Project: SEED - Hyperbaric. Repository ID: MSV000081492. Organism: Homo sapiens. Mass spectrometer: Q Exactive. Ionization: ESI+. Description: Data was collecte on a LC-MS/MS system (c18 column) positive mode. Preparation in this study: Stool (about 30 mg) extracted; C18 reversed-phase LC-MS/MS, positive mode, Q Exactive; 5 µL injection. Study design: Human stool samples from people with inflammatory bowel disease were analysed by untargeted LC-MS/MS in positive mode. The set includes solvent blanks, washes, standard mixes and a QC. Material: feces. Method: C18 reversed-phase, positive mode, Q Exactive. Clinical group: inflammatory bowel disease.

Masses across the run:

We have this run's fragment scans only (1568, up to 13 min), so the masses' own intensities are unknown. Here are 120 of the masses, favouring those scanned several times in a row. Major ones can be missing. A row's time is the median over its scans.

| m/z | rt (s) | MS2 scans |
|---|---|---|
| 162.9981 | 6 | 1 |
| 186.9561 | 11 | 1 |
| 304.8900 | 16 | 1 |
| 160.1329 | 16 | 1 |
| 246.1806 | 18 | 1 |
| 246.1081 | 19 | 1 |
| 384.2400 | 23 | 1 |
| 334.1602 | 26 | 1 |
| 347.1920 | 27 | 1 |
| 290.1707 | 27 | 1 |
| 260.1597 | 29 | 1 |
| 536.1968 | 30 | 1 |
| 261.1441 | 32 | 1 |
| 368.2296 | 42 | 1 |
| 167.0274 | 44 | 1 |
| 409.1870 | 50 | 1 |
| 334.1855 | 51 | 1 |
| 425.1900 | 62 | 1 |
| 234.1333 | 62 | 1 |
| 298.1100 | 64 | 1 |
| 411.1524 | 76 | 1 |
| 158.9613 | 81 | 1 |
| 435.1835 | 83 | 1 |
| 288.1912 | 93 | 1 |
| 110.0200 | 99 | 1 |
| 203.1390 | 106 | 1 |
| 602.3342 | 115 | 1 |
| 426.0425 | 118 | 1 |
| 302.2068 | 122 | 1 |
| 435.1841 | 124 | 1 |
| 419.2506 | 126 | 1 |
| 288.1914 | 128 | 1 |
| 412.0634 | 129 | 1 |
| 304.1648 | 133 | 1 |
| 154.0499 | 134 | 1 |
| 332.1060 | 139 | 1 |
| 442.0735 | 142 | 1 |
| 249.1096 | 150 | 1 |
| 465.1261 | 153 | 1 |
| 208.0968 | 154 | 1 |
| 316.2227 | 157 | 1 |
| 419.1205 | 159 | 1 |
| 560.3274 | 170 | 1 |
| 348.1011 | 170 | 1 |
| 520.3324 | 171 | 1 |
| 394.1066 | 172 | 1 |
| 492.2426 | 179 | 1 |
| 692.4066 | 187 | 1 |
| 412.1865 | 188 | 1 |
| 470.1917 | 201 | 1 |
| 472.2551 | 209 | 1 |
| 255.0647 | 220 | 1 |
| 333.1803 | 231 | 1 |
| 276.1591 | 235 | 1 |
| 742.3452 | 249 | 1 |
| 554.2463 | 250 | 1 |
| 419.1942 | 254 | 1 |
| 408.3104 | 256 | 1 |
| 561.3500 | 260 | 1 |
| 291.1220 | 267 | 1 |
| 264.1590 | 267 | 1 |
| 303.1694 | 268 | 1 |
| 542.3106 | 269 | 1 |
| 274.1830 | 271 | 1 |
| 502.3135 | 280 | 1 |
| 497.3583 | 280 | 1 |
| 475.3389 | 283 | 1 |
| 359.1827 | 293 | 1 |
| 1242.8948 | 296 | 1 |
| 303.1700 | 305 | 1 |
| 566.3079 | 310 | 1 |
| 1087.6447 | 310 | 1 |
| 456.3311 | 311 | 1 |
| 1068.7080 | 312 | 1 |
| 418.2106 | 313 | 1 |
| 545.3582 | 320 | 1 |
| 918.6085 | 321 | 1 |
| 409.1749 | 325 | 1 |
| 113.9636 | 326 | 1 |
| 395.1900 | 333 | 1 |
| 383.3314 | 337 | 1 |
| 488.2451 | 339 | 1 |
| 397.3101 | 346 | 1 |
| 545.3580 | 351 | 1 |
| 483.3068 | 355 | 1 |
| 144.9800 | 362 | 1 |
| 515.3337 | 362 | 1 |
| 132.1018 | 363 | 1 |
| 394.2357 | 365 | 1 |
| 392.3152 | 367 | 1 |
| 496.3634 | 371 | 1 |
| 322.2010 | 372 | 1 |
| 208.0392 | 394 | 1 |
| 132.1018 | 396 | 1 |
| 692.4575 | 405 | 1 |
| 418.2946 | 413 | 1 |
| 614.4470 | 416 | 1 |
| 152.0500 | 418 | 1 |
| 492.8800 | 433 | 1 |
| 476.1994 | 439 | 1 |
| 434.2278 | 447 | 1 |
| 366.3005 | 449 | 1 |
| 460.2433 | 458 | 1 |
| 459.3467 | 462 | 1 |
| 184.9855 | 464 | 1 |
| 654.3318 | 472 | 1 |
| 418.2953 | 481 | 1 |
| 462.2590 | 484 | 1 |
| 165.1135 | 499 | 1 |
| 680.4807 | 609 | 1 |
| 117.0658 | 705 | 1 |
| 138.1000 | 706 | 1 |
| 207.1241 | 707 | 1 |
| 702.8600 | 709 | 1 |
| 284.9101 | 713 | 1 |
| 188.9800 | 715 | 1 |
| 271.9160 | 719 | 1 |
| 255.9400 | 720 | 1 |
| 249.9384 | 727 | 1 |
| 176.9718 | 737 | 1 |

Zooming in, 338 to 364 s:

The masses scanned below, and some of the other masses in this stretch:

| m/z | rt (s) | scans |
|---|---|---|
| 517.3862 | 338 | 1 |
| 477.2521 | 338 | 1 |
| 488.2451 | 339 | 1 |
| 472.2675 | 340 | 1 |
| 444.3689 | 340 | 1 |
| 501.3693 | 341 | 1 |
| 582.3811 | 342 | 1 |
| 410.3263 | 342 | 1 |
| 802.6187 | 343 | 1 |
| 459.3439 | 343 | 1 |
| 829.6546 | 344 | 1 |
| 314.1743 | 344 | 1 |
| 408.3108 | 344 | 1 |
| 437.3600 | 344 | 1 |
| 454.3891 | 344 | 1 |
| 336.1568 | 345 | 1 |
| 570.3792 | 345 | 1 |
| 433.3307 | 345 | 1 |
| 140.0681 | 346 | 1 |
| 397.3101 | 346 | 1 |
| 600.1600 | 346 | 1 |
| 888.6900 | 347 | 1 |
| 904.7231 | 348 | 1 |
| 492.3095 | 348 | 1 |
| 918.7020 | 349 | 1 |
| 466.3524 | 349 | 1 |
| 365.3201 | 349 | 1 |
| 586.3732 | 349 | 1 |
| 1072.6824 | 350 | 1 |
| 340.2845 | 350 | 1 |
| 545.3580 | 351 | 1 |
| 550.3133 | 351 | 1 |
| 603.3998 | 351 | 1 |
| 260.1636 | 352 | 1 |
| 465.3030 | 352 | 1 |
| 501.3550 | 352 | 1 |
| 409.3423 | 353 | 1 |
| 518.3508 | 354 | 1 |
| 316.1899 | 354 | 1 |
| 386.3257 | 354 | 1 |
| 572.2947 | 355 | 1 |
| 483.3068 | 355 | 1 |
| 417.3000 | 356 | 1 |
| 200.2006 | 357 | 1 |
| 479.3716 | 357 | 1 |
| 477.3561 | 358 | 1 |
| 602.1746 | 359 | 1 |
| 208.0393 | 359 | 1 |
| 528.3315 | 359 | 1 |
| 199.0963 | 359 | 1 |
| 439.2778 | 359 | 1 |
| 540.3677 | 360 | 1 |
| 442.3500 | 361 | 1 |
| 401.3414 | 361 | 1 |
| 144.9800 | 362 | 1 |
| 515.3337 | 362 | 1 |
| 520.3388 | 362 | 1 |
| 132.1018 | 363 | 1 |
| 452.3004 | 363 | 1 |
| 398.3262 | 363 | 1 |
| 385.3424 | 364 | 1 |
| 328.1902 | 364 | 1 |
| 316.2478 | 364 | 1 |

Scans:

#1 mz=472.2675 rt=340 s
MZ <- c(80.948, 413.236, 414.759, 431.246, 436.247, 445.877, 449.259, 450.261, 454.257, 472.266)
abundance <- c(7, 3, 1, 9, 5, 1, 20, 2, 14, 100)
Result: Tentative composition C25H39NNaO6+. This ion alone may not settle the call.

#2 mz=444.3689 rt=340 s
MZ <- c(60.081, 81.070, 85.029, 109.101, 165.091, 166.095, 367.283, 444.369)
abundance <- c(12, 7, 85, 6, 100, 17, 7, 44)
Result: acylcarnitine; CAR 18:0;O; C25H49NO5; [M+H]+.
Annotated peaks: 60.081: C3H10N+; 81.070: C6H9+; 85.029: C4H5O2+; 109.101: C8H13+; 165.091: C10H13O2+; 367.283: C22H39O4+; 444.369: C25H50NO5+ (precursor)

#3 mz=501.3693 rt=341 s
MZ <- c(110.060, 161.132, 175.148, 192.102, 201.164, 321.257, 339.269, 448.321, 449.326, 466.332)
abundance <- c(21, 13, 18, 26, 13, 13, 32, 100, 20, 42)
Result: Tentative composition C30H49N2O4+.
Annotated peaks: 110.060: C6H8NO+; 161.132: C12H17+; 175.148: C13H19+; 192.102: C11H14NO2+; 201.164: C15H21+; 321.257: C24H33+; 339.269: C24H35O+; 448.321: C30H42NO2+ (loss of 2 H2O + NH3); 466.332: C30H44NO3+ (loss of H2O + NH3)

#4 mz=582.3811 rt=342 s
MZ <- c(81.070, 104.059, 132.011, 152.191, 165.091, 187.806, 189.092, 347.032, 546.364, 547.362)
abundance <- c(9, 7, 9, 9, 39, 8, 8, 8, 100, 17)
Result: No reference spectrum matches. No formula scored well. Low-mass fragments fit 81.070 C6H9+.

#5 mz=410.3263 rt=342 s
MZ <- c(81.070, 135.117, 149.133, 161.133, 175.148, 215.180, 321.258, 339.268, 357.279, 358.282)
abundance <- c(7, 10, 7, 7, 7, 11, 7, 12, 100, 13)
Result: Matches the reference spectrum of Deoxycholic acid. Formula C24H40O4, ion [M+NH4]+, structure C(CC(=O)O)C(C)C1CCC2C3CCC4CC(O)CCC4(C)C3CC(O)C12C. Could also be ChenoDeoxyCholic acid (CC(CCC(=O)O)C1CCC2C3C(O)CC4CC(O)CCC4(C)C3CCC12C).
Annotated peaks: 81.070: C6H9+; 135.117: C10H15+; 149.133: C11H17+; 161.133: C12H17+; 175.148: C13H19+; 215.180: C16H23+; 321.258: C24H33+; 339.268: C24H35O+; 357.279: C24H37O2+ (loss of 2 H2O + NH3)

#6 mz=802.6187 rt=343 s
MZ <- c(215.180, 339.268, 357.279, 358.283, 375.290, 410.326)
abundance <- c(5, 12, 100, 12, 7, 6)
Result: Elutes with scan 5, and the two masses fit one molecule, C24H40O4, as [M+NH4]+ there and [2M+NH4]+ here. The ion is then C48H84NO8+.
Annotated peaks: 215.180: C16H23+; 339.268: C24H35O+; 357.279: C24H37O2+; 375.290: C24H39O3+; 410.326: C24H44NO4+

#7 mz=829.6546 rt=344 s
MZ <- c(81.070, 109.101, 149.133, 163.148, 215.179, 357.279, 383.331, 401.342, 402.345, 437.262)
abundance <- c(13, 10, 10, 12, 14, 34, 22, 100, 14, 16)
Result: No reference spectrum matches. No formula scored well. Low-mass fragments fit 163.148 C12H19+, 149.133 C11H17+, 109.101 C8H13+, 81.070 C6H9+.

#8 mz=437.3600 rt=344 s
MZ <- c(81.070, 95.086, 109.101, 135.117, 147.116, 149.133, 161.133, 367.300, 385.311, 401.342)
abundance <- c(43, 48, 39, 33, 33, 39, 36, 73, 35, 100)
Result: C27H49O4+; most likely C27H48O4 as [M+H]+. No structure assigned.
Annotated peaks: 81.070: C6H9+; 95.086: C7H11+; 109.101: C8H13+; 135.117: C10H15+; 147.116: C11H15+; 149.133: C11H17+; 161.133: C12H17+; 367.300: C26H39O+; 385.311: C26H41O2+; 401.342: C27H45O2+ (loss of 2 H2O)

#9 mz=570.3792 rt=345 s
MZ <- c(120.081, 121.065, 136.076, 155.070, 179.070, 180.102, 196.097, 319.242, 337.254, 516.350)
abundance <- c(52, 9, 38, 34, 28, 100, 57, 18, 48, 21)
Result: C34H52NO6+; most likely C34H51NO6 as [M+H]+. No structure assigned.
Possible structures for C34H51NO6 [M+H]+ (probability): 0.51 COC(=O)C(Cc1ccccc1)NC(=O)CCC(C)C1CCC2C3C(O)CC4CC(O)CCC4(C)C3CC(O)C12C; 0.49 none of these
Annotated peaks: 120.081: C8H10N+; 121.065: C8H9O+; 136.076: C8H10NO+; 155.070: C8H11O3+; 179.070: C10H11O3+; 180.102: C10H14NO2+; 196.097: C10H14NO3+; 319.242: C24H31+; 337.254: C24H33O+

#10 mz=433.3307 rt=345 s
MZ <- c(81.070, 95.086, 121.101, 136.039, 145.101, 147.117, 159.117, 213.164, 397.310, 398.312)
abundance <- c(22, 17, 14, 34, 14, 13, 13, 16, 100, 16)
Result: Composition C27H45O4+; not identified further.
Possible structures (probability): 0.05 3beta,4beta-dihydroxycholest-5-en-26-oate, CC(CCCC(C)C1CCC2C3CC=C4C(O)C(O)CCC4(C)C3CCC12C)C(=O)O as [M+H]+; 0.04 trihydroxycholestanoic acid, CC(CCCC(C)C1CCC2C3C(O)CC4CC(O)CCC4(C)C3CC(O)C12C)C(=O)O as [M+H-H2O]+; 0.03 CC(CCCC(C)C1CC(O)C2C3C(O)CC4CC(O)CCC4(C)C3CCC12C)C(=O)O as [M+H-H2O]+; 0.03 CC(CCCC(C)C1C(O)CC2C3C(O)CC4CC(O)CCC4(C)C3CCC21C)C(=O)O as [M+H-H2O]+; 0.85 none of these
Annotated peaks: 81.070: C6H9+; 95.086: C7H11+; 121.101: C9H13+; 145.101: C11H13+; 147.117: C11H15+; 159.117: C12H15+; 213.164: C16H21+; 397.310: C27H41O2+ (loss of 2 H2O)

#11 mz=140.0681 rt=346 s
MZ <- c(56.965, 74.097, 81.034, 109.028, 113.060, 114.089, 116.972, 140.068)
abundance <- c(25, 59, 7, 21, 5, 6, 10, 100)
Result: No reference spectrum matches. No formula scored well.

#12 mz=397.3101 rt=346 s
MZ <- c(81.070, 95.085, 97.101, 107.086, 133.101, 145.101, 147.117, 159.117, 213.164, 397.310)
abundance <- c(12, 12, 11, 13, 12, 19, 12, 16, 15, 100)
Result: Composition C27H41O2+; not identified further. Possibly formed in the source.
Annotated peaks: 81.070: C6H9+; 95.085: C7H11+; 97.101: C7H13+; 107.086: C8H11+; 133.101: C10H13+; 145.101: C11H13+; 147.117: C11H15+; 159.117: C12H15+; 213.164: C16H21+; 397.310: C27H41O2+ (precursor)

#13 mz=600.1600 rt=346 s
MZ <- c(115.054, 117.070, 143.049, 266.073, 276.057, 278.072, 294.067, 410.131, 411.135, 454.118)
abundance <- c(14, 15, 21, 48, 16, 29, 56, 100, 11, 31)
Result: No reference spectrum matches. No formula scored well. Low-mass fragments fit 117.070 C9H9+, 115.054 C9H7+.

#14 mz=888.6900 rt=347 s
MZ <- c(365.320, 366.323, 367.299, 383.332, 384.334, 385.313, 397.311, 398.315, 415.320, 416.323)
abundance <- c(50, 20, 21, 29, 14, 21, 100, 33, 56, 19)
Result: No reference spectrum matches. No formula scored well.

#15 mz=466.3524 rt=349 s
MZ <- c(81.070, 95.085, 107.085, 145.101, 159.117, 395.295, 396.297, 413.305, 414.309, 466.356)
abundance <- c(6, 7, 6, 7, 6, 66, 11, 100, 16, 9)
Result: Composition C27H48NO5+; not identified further.
Annotated peaks: 81.070: C6H9+; 95.085: C7H11+; 107.085: C8H11+; 145.101: C11H13+; 159.117: C12H15+; 395.295: C27H39O2+; 413.305: C27H41O3+ (loss of 2 H2O + NH3); 466.356: C27H48NO5+ (precursor)

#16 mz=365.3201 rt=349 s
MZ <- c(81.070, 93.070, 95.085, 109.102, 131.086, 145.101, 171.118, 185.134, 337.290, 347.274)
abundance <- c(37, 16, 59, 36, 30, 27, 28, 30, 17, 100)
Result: Composition C27H41+; not identified further. Class: Steroids and steroid derivatives. This scan alone may not settle the call.
Annotated peaks: 81.070: C6H9+; 93.070: C7H9+; 95.085: C7H11+; 109.102: C8H13+; 131.086: C10H11+; 145.101: C11H13+; 171.118: C13H15+

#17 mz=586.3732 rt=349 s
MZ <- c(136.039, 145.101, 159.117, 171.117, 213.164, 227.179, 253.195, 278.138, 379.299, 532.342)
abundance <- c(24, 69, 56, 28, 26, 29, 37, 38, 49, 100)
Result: C34H52NO7+; most likely C34H51NO7 as [M+H]+. No structure assigned.
Annotated peaks: 136.039: C7H6NO2+; 145.101: C11H13+; 159.117: C12H15+; 171.117: C13H15+; 213.164: C16H21+; 227.179: C17H23+; 253.195: C19H25+; 278.138: C15H20NO4+; 379.299: C27H39O+; 532.342: C34H46NO4+ (loss of 3 H2O)

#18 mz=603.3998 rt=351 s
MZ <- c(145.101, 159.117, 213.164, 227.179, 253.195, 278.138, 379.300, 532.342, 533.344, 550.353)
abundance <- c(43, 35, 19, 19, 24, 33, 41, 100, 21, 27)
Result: Elutes with scan 17, and the two masses fit one molecule, C34H51NO7, as [M+H]+ there and [M+NH4]+ here. That would make the ion C34H55N2O7+.
Possible structures for C34H51NO7 [M+NH4]+ (probability): 0.08 Cc1ccc(OC(=O)C(C)CCCC(C)C2CCC3C4C(O)CC5CC(O)CCC5(C)C4CC(O)C23C)c([N+](=O)[O-])c1 (in silico); 0.03 CC(CCCC(C)C1CCC2C3C(O)CC4CC(O)CCC4(C)C3CC(O)C12C)C(=O)Nc1ccc(O)c(C(=O)O)c1 (in silico); 0.89 none of these
Annotated peaks: 145.101: C11H13+; 159.117: C12H15+; 213.164: C16H21+; 227.179: C17H23+; 253.195: C19H25+; 278.138: C15H20NO4+; 379.300: C27H39O+; 532.342: C34H46NO4+; 550.353: C34H48NO5+ (loss of 2 H2O + NH3)

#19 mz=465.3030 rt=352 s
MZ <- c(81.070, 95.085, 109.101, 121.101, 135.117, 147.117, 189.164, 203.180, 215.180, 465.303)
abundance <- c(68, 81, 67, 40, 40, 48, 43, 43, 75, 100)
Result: C27H45O4S+; most likely C27H48O6S as [M+H-2H2O]+. No structure assigned.
Possible structures (probability): 0.10 CC(CCCC(C)C1CCC2C3C(O)CC4CC(O)CCC4(C)C3CCC12C)COS(=O)(=O)O as [M+H-2H2O]+ (in silico); 0.07 CC(C)=CCCC(C)C1CCC2C3CC=C4CC(OS(=O)(=O)O)CCC4(C)C3CCC12C as [M+H]+; 0.05 CC(C)C(CCC(C)C1CCC2C3C(O)CC4CC(O)CCC4(C)C3CCC12C)OS(=O)(=O)O as [M+H-2H2O]+; 0.78 none of these
Annotated peaks: 81.070: C6H9+; 95.085: C7H11+; 109.101: C8H13+; 121.101: C9H13+; 135.117: C10H15+; 147.117: C11H15+; 189.164: C14H21+; 203.180: C15H23+; 215.180: C16H23+; 465.303: C27H45O4S+ (precursor)

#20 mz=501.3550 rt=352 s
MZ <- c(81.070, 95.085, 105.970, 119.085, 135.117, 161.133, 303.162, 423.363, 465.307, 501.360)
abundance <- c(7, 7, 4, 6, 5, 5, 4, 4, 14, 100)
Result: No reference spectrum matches. No formula scored well. Low-mass fragments fit 135.117 C10H15+, 119.085 C9H11+, 95.085 C7H11+, 81.070 C6H9+.

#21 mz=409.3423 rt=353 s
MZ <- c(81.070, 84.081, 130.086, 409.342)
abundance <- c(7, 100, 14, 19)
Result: C24H45N2O3+; most likely C24H44N2O3 as [M+H]+. No structure assigned.
Annotated peaks: 81.070: C6H9+; 84.081: C5H10N+; 130.086: C6H12NO2+; 409.342: C24H45N2O3+ (precursor)

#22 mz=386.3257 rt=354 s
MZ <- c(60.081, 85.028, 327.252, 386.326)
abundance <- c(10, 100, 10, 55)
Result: CAR 15:0, C22H43NO4, [M+H]+; acylcarnitine by its class-specific fragments.
Annotated peaks: 60.081: C3H10N+; 85.028: C4H5O2+; 327.252: C19H35O4+ (loss of C3H9N); 386.326: C22H44NO4+ (precursor)

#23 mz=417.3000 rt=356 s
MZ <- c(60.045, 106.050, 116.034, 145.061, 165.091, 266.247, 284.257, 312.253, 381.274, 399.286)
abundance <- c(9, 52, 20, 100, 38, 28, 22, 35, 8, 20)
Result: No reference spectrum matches. No formula scored well. Low-mass fragments fit 165.091 C10H13O2+, 145.061 C5H9N2O3+, 116.034 C4H6NO3+, 106.050 C3H8NO3+, 60.045 C2H6NO+.

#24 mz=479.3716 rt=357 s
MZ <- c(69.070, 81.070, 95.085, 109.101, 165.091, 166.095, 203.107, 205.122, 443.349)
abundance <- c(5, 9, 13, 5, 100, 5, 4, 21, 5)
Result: Tentatively Cc1c(C)c2c(c(C)c1O)CCC(C)(CCCC(C)CCCC(C)(O)CCC(O)C(C)(C)O)O2 or a related isomer (C29H50O5, [M+H]+).
Possible structures for C29H50O5 [M+H]+ (probability): 0.11 Cc1c(C)c2c(c(C)c1O)CCC(C)(CCCC(C)CCCC(C)(O)CCC(O)C(C)(C)O)O2; 0.06 CCC(O)C(O)CCC(C)(O)CCCC(C)CCCC1(C)CCc2c(C)c(O)c(C)c(C)c2O1; 0.04 Cc1c(C)c2c(c(C)c1O)CCC(C)(CCCC(CO)CCCC(CO)CCCC(C)CO)O2; 0.79 none of these
Annotated peaks: 69.070: C5H9+; 81.070: C6H9+; 95.085: C7H11+; 109.101: C8H13+; 165.091: C10H13O2+; 203.107: C13H15O2+; 205.122: C13H17O2+

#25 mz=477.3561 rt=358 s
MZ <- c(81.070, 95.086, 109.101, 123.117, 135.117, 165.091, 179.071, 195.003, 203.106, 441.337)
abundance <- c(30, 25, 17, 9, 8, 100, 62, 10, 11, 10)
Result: C29H49O5+; most likely C29H48O5 as [M+H]+. No structure assigned.
Possible structures for C29H48O5 [M+H]+ (probability): 0.19 CC1=C(C)C(=O)C(CCC(C)(O)CCCC(C)CCCC(C)CCCC(C)C(=O)O)=C(C)C1=O; 0.81 none of these
Annotated peaks: 81.070: C6H9+; 95.086: C7H11+; 109.101: C8H13+; 123.117: C9H15+; 135.117: C10H15+; 165.091: C10H13O2+; 179.071: C10H11O3+; 203.106: C13H15O2+; 441.337: C29H45O3+ (loss of 2 H2O)

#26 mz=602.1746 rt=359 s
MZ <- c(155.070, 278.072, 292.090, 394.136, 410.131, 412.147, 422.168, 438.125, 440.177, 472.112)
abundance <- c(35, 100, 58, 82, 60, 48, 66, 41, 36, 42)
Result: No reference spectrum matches. No formula scored well. Low-mass fragments fit 155.070 C8H11O3+.

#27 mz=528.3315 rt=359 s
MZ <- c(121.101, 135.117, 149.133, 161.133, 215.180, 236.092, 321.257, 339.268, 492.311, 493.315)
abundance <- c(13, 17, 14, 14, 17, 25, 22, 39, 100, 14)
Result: C31H46NO6+; most likely C31H45NO6 as [M+H]+. No structure assigned.
Possible structures for C31H45NO6 [M+H]+ (probability): 0.15 CC(CCC(=O)Nc1ccc(O)c(C(=O)O)c1)C1CCC2C3CCC4CC(O)CCC4(C)C3CC(O)C12C (in silico); 0.06 CC(CCC(=O)Nc1ccc(O)c(C(=O)O)c1)C1CCC2C3C(O)CC4CC(O)CCC4(C)C3CCC12C; 0.79 none of these
Annotated peaks: 121.101: C9H13+; 135.117: C10H15+; 149.133: C11H17+; 161.133: C12H17+; 215.180: C16H23+; 236.092: C12H14NO4+; 321.257: C24H33+; 339.268: C24H35O+; 492.311: C31H42NO4+ (loss of 2 H2O)

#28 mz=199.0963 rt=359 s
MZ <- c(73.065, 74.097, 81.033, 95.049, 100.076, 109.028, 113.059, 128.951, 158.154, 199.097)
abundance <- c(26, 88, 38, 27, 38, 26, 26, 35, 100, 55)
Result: Tentative composition C10H15O4+. Some main peaks are unassigned, so the spectrum may be mixed.

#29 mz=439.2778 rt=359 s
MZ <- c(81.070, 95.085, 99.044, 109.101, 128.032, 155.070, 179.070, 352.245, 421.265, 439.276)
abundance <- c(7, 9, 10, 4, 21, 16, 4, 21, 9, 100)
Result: C21H40N2NaO6+; most likely C21H40N2O6 as [M+Na]+. No structure assigned. This ion alone may not settle the call.
Annotated peaks: 81.070: C6H9+; 95.085: C7H11+; 99.044: C5H7O2+; 109.101: C8H13+; 128.032: C3H7NNaO3+; 155.070: C8H11O3+; 179.070: C10H11O3+; 352.245: C18H35NNaO4+ (loss of C3H5NO2); 439.276: C21H40N2NaO6+ (precursor)

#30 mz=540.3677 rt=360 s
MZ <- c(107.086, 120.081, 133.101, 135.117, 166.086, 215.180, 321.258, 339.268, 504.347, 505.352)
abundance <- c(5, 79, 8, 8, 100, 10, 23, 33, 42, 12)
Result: Phenylalanine conjugated chenodeoxycholic acid, CC(CCC(=O)NC(Cc1ccccc1)C(=O)O)C1CCC2C3C(O)CC4CC(O)CCC4(C)C3CCC12C or a close isomer (C33H49NO5, [M+H]+).
Annotated peaks: 107.086: C8H11+; 120.081: C8H10N+; 133.101: C10H13+; 135.117: C10H15+; 166.086: C9H12NO2+; 215.180: C16H23+; 321.258: C24H33+; 339.268: C24H35O+; 504.347: C33H46NO3+ (loss of 2 H2O)

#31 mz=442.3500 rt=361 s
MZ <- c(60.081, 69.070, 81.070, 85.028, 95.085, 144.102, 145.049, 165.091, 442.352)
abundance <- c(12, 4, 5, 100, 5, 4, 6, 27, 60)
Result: Lipid CAR 18:1;O (C25H47NO5, [M+H]+); chains and positions are not fixed.
Annotated peaks: 60.081: C3H10N+; 69.070: C5H9+; 81.070: C6H9+; 85.028: C4H5O2+; 95.085: C7H11+; 144.102: C7H14NO2+; 145.049: C6H9O4+; 165.091: C10H13O2+; 442.352: C25H48NO5+ (precursor)

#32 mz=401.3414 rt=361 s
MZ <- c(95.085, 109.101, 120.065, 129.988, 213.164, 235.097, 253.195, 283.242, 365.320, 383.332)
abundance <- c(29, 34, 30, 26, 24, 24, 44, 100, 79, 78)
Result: Composition C27H45O2+; not identified further. Class: Steroids and steroid derivatives.
Annotated peaks: 95.085: C7H11+; 109.101: C8H13+; 213.164: C16H21+; 283.242: C21H31+; 365.320: C27H41+ (loss of 2 H2O); 383.332: C27H43O+ (loss of H2O)

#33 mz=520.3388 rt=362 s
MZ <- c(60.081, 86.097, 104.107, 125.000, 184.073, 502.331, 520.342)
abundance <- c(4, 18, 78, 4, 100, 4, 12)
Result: Fragments are those of a lysophosphatidylcholine. Mass fits LPC 18:2, C26H50NO7P, as [M+H]+. Double-bond position and branching are not determined.
Annotated peaks: 60.081: C3H10N+; 86.097: C5H12N+; 104.107: C5H14NO+; 125.000: C2H6O4P+; 184.073: C5H15NO4P+; 520.342: C26H51NO7P+ (precursor)

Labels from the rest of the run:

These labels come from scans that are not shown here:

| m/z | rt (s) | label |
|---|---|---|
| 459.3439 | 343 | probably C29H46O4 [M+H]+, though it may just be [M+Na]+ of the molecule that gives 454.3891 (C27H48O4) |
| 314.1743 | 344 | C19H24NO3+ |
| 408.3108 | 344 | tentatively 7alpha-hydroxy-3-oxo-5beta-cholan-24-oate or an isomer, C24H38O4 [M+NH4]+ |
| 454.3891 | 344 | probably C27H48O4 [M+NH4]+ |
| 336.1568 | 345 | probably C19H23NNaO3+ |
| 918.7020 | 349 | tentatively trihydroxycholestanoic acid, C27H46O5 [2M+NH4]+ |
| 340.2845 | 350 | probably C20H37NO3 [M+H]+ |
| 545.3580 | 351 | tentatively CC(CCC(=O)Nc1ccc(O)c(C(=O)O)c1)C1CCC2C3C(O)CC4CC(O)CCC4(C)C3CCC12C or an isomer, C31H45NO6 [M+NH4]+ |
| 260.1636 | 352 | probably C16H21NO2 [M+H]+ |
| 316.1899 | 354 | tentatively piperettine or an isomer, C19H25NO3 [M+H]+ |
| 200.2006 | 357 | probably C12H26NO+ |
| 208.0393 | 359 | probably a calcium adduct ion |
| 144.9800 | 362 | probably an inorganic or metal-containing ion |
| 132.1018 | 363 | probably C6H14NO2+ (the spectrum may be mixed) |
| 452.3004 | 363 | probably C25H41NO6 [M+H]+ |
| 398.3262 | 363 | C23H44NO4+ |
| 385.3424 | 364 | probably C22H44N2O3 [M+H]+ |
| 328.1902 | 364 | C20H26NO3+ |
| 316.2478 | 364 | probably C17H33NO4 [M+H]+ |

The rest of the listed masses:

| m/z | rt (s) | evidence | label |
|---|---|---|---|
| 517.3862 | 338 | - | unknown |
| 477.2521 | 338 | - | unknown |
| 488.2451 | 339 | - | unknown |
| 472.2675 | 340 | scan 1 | tentatively C25H39NNaO6+ |
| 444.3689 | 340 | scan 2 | CAR 18:0;O, C25H49NO5 [M+H]+ |
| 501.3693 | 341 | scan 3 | tentatively C30H49N2O4+ |
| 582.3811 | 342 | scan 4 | unknown |
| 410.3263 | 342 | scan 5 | putatively Deoxycholic acid or an isomer, C24H40O4 [M+NH4]+ |
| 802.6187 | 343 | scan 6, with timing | probably [2M+NH4]+ of the molecule that gives 410.3263 (putatively Deoxycholic acid or an isomer) |
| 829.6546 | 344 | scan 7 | unknown |
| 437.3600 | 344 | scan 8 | probably C27H48O4 [M+H]+ |
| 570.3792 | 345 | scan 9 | probably C34H51NO6 [M+H]+ |
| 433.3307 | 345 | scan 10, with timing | probably [M+H-H2O]+ of the molecule that gives 918.7020 (tentatively trihydroxycholestanoic acid) |
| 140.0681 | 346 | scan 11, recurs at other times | unknown (perhaps background, or a peak's tail) |
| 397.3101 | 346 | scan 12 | C27H41O2+ |
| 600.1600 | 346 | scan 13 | unknown |
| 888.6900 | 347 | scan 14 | unknown |
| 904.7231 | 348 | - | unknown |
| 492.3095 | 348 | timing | probably [M+H-2H2O]+ of the molecule that gives 545.3580 (C31H45NO6) |
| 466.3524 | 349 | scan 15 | C27H48NO5+ |
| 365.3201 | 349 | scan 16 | probably C27H41+ |
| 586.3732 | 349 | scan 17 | probably C34H51NO7 [M+H]+ |
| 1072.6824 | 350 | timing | probably [2M+NH4]+ of the molecule that gives 545.3580 (C31H45NO6) |
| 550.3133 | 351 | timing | probably [M+Na]+ of the molecule that gives 545.3580 (C31H45NO6) |
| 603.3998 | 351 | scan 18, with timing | probably [M+NH4]+ of the molecule that gives 586.3732 (C34H51NO7) |
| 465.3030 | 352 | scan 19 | probably C27H48O6S [M+H-2H2O]+ |
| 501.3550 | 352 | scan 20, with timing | probably [M+Na]+ of the molecule that gives 479.3716 (C29H50O5) |
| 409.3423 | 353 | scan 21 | probably C24H44N2O3 [M+H]+ |
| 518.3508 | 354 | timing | probably [M+NH4]+ of the molecule that gives 465.3030 (C27H48O6S) |
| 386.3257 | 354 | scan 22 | CAR 15:0, C22H43NO4 [M+H]+ |
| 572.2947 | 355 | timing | probably [M+2Na-H]+ of the molecule that gives 545.3580 (C31H45NO6) |
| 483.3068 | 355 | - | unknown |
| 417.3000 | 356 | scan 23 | unknown |
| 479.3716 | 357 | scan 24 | tentatively Cc1c(C)c2c(c(C)c1O)CCC(C)(CCCC(C)CCCC(C)(O)CCC(O)C(C)(C)O)O2 or an isomer, C29H50O5 [M+H]+ |
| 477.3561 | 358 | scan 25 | probably C29H48O5 [M+H]+ |
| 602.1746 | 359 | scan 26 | unknown |
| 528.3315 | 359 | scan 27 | probably C31H45NO6 [M+H]+ |
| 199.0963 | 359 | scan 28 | tentatively C10H15O4+ (the spectrum may be mixed) |
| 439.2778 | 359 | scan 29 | probably C21H40N2O6 [M+Na]+ |
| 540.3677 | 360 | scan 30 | Phenylalanine conjugated chenodeoxycholic acid or an isomer, C33H49NO5 [M+H]+ |
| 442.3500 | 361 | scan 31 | CAR 18:1;O, C25H47NO5 [M+H]+ |
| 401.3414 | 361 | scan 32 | C27H45O2+ |
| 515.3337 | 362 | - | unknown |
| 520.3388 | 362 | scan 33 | LPC 18:2, C26H50NO7P [M+H]+ |

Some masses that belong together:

- At 342 s, 2 masses probably come from one molecule, putatively Deoxycholic acid or an isomer (C24H40O4): 410.3263 [M+NH4]+ and 802.6187 [2M+NH4]+.
- At 349 s, 2 masses probably come from one molecule, tentatively trihydroxycholestanoic acid (C27H46O5): 918.7020 [2M+NH4]+ and 433.3307 [M+H-H2O]+.
- At 349 s, 2 masses probably come from one molecule, C34H51NO7: 586.3732 [M+H]+ and 603.3998 [M+NH4]+.
- At 351 s, 5 masses probably come from one molecule, tentatively CC(CCC(=O)Nc1ccc(O)c(C(=O)O)c1)C1CCC2C3C(O)CC4CC(O)CCC4(C)C3CCC12C or an isomer (C31H45NO6): 545.3580 [M+NH4]+, 550.3133 [M+Na]+, 492.3095 [M+H-2H2O]+, 572.2947 [M+2Na-H]+ and 1072.6824 [2M+NH4]+.
- At 352 s, 2 masses probably come from one molecule, C27H48O6S: 465.3030 [M+H-2H2O]+ and 518.3508 [M+NH4]+.
- At 357 s, 2 masses probably come from one molecule, tentatively Cc1c(C)c2c(c(C)c1O)CCC(C)(CCCC(C)CCCC(C)(O)CCC(O)C(C)(C)O)O2 or an isomer (C29H50O5): 479.3716 [M+H]+ and 501.3550 [M+Na]+.